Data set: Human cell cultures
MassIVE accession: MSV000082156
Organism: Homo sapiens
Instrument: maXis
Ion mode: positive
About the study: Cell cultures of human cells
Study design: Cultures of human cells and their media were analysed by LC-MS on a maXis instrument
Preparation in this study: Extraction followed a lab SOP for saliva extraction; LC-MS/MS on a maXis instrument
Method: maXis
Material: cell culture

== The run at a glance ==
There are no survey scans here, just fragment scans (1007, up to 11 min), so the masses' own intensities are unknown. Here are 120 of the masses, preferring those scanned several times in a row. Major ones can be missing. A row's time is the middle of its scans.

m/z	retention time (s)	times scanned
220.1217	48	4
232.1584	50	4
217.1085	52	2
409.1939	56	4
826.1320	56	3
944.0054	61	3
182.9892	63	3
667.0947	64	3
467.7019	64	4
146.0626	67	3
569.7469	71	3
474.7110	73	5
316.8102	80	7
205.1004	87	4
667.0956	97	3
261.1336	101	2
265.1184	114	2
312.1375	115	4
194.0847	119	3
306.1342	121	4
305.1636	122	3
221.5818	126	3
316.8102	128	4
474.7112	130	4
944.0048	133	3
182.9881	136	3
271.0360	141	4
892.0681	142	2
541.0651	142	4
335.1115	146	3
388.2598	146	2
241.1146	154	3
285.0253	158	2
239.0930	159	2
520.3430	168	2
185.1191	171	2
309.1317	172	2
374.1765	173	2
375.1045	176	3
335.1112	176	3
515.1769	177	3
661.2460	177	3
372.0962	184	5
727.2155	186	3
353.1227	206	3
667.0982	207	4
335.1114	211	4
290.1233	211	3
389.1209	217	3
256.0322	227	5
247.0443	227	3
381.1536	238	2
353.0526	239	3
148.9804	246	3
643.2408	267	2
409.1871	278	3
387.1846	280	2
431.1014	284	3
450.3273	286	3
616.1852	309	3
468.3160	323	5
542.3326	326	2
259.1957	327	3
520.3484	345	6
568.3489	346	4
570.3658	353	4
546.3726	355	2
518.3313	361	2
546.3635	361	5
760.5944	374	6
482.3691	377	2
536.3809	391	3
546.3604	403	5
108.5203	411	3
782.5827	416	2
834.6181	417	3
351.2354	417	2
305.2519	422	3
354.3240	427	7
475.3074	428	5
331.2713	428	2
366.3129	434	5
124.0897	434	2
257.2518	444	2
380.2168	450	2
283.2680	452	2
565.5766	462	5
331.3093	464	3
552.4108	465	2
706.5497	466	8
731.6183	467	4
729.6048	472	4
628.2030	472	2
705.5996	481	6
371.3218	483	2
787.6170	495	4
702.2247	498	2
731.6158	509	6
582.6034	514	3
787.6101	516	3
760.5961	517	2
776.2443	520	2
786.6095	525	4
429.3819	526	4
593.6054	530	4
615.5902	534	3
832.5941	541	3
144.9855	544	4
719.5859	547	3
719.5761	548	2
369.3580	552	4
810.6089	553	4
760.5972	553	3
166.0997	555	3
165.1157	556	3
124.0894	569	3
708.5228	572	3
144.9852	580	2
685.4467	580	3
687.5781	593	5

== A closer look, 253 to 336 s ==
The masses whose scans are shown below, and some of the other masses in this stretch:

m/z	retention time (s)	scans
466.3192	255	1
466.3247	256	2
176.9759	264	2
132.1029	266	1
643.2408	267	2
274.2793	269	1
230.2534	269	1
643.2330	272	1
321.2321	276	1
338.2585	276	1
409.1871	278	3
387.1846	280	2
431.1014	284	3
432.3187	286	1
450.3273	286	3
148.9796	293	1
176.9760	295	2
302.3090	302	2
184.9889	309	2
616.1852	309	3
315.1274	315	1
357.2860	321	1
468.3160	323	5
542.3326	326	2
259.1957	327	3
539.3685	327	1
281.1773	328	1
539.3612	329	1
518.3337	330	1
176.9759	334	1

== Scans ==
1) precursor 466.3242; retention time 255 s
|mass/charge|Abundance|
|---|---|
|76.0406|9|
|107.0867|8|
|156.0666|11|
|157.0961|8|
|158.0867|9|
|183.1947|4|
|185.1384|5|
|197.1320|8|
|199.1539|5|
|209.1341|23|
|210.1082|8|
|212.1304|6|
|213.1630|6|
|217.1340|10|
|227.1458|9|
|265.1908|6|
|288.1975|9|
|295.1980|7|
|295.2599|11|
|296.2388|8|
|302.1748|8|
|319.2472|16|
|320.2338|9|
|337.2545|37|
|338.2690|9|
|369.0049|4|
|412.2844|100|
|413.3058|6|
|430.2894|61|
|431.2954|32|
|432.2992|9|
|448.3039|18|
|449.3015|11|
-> [M+H]+ of C26H43NO6; a weak lead is glycocholic acid, CC(CCC(=O)NCC(=O)O)C1CCC2C3C(O)CC4CC(O)CCC4(C)C3CC(O)C12C or something close to it. Confidence 0.58. Likely class: Steroids and steroid derivatives.

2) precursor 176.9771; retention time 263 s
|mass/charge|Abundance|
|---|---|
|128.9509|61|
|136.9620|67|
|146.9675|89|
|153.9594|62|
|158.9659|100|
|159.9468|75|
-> Likely inorganic or metal-containing ion. Confidence 0.80.

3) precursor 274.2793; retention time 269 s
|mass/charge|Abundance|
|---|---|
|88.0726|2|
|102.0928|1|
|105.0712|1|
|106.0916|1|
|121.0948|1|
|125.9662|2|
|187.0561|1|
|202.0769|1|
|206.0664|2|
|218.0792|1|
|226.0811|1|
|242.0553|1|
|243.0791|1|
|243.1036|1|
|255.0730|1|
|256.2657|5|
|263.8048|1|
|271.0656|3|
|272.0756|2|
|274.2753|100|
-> Ion formula probably C16H36NO2+. A better scan would help confirm this.

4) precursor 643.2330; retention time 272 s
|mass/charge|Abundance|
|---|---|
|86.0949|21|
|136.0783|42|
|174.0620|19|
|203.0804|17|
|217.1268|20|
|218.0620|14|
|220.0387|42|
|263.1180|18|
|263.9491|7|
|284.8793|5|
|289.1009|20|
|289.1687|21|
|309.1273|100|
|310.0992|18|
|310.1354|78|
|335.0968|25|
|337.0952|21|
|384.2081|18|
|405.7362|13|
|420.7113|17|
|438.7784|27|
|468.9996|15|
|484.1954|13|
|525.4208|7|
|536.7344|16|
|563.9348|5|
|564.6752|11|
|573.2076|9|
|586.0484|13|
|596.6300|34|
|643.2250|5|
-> Not annotated.

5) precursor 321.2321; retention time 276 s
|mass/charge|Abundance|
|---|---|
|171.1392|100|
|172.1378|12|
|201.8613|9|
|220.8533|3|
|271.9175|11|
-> Ion C16H33O6+, likely [M+H]+ of C16H32O6; structure open. A better scan would help confirm this. Confidence 0.77.
Ranked candidates for C16H32O6 [M+H]+:
  0.26 2-[2-[2-(2-hydroxyethoxy)ethoxy]ethoxy]ethyl octanoate, CCCCCCCC(=O)OCCOCCOCCOCCO
  0.74 other

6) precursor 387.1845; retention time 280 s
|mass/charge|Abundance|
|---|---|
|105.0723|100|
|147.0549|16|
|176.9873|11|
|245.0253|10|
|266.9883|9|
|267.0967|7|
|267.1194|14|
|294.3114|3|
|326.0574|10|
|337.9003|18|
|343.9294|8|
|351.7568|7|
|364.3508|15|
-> Composition C22H27O6+; not identified further. A better scan would help confirm this. Some main peaks are unassigned, so the spectrum may be mixed.

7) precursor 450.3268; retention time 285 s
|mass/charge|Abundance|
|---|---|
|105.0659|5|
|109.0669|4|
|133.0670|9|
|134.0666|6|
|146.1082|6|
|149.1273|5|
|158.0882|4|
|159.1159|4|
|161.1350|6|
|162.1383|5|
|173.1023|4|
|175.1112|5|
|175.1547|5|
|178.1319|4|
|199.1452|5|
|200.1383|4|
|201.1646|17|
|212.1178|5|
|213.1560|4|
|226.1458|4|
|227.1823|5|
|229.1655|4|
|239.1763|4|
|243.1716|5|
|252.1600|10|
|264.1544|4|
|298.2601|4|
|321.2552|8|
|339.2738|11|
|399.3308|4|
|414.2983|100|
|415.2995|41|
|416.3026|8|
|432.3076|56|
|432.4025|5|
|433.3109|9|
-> Ion C26H44NO5+, likely [M+H]+ of C26H43NO5; structure open. Confidence 0.91. Likely class: Steroids and steroid derivatives. A better scan would help confirm this.

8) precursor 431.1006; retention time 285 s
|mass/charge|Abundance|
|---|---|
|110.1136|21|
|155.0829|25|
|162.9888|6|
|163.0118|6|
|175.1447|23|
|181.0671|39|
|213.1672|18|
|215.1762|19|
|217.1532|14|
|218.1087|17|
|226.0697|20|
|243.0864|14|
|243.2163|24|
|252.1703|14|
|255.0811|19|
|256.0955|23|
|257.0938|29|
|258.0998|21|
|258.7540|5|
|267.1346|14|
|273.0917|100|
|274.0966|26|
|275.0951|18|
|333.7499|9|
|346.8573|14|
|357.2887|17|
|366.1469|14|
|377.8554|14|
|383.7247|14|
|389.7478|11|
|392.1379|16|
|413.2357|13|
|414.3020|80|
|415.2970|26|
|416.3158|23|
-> Ion formula probably C25H19O5S+. A better scan would help confirm this.

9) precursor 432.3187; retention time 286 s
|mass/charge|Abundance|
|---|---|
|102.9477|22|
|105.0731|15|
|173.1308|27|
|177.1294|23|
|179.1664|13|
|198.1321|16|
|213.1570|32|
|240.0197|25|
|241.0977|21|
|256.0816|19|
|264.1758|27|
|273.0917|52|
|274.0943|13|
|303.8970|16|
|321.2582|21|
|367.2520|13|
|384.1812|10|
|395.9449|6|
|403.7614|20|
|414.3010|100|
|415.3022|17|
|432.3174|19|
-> Ion formula probably C26H42NO4+. This ion alone may not settle the call.

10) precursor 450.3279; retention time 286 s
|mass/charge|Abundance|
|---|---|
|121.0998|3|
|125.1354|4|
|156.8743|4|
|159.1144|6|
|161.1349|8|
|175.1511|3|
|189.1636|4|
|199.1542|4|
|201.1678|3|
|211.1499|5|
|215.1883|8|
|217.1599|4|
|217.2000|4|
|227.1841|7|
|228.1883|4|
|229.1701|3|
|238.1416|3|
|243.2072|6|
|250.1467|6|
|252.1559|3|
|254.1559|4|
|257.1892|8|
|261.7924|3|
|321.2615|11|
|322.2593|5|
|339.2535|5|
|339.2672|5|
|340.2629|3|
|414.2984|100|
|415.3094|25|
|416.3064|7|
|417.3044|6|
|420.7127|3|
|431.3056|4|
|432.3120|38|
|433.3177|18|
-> [M+H]+ of C26H43NO5: Glycoursodeoxycholic acid, CC(CCC(=O)NCC(=O)O)C1CCC2C3C(O)CC4CC(O)CCC4(C)C3CCC12C, or an isomer much like it. Confidence 0.93. Likely class: Steroids and steroid derivatives.

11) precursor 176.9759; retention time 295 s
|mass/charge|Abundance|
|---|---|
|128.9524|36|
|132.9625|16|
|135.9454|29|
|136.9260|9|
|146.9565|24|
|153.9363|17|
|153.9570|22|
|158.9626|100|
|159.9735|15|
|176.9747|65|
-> Likely inorganic or metal-containing ion. Confidence 0.80.

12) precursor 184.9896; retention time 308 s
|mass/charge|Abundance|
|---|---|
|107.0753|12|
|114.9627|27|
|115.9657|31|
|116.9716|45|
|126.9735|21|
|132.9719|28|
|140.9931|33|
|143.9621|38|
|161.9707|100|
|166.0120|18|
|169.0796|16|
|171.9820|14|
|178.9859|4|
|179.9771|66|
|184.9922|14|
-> Likely inorganic or metal-containing ion. Confidence 0.80.

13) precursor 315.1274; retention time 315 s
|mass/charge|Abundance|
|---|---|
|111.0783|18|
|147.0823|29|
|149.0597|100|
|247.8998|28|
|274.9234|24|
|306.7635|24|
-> Tentatively Diethylene glycol dibenzoate, O=C(OCCOCCOC(=O)c1ccccc1)c1ccccc1 (C18H18O5, [M+H]+). A better scan would help confirm this. Confidence 0.70.
Ranked candidates for C18H18O5 [M+H]+:
  0.70 Diethylene glycol dibenzoate, O=C(OCCOCCOC(=O)c1ccccc1)c1ccccc1
  0.30 other

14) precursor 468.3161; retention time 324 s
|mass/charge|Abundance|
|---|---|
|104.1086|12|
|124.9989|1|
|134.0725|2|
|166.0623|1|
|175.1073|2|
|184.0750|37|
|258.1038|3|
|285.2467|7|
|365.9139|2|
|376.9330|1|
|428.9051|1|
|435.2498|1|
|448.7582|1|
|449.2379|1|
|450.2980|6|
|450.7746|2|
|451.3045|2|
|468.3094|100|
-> Composition C22H47NO7P+; not identified further. Confidence 0.91. Likely class: Glycerophospholipids.

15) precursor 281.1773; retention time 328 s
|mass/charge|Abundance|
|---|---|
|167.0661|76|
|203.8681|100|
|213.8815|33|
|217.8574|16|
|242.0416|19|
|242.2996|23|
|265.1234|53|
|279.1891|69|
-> Ion formula probably C14H26NaO4+. This ion alone may not settle the call.

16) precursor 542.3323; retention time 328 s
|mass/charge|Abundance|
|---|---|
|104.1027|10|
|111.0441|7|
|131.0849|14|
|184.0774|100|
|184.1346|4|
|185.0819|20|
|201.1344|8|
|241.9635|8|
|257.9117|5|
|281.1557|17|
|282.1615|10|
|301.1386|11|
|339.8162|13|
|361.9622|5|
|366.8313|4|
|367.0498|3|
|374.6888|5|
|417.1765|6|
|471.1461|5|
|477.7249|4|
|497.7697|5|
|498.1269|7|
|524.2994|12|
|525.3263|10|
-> Ion formula probably C28H49NO7P+. Confidence 0.78. Likely class: Glycerophospholipids.

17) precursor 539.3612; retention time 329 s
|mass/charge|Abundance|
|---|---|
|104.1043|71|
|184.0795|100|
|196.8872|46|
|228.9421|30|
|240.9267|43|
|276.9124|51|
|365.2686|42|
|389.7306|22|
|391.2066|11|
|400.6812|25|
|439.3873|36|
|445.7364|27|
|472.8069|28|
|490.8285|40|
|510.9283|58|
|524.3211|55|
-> Ion formula probably C28H52NaO8+. This ion alone may not settle the call. Some main peaks are unassigned, so the spectrum may be mixed.

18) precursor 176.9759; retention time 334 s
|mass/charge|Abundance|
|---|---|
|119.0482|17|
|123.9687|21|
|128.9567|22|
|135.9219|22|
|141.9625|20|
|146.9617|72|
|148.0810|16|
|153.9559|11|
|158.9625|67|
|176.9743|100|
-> Likely inorganic or metal-containing ion. A better scan would help confirm this. Confidence 0.76.

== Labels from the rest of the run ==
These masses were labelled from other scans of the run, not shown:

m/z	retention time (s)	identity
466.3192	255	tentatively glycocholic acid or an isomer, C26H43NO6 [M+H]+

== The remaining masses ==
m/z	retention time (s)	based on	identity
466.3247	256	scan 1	tentatively glycocholic acid or an isomer, C26H43NO6 [M+H]+
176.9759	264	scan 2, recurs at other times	probably an inorganic or metal-containing ion (perhaps background, or a peak's tail)
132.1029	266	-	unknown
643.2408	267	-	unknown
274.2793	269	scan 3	tentatively C16H36NO2+
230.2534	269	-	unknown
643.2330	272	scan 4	unknown
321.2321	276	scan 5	probably C16H32O6 [M+H]+
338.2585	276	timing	probably [M+NH4]+ of the molecule that gives 321.2321 (C16H32O6)
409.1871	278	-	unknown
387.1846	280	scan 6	probably C22H27O6+ (the spectrum may be mixed)
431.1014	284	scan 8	tentatively C25H19O5S+
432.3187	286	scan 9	tentatively C26H42NO4+
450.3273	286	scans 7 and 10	Glycoursodeoxycholic acid or an isomer, C26H43NO5 [M+H]+
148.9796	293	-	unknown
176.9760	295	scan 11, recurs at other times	probably an inorganic or metal-containing ion (perhaps background, or a peak's tail)
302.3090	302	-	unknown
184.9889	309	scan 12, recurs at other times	probably an inorganic or metal-containing ion (perhaps background, or a peak's tail)
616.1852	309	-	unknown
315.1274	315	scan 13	tentatively Diethylene glycol dibenzoate, C18H18O5 [M+H]+, usually a lab contaminant
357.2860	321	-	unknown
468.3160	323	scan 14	C22H47NO7P+
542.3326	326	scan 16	tentatively C28H49NO7P+
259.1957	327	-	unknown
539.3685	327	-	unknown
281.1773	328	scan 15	tentatively C14H26NaO4+
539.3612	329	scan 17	tentatively C28H52NaO8+ (the spectrum may be mixed)
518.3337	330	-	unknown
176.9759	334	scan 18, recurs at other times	probably an inorganic or metal-containing ion (perhaps background, or a peak's tail)

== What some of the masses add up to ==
- At 276 s, 2 masses probably come from one molecule, C16H32O6: 321.2321 [M+H]+ and 338.2585 [M+NH4]+.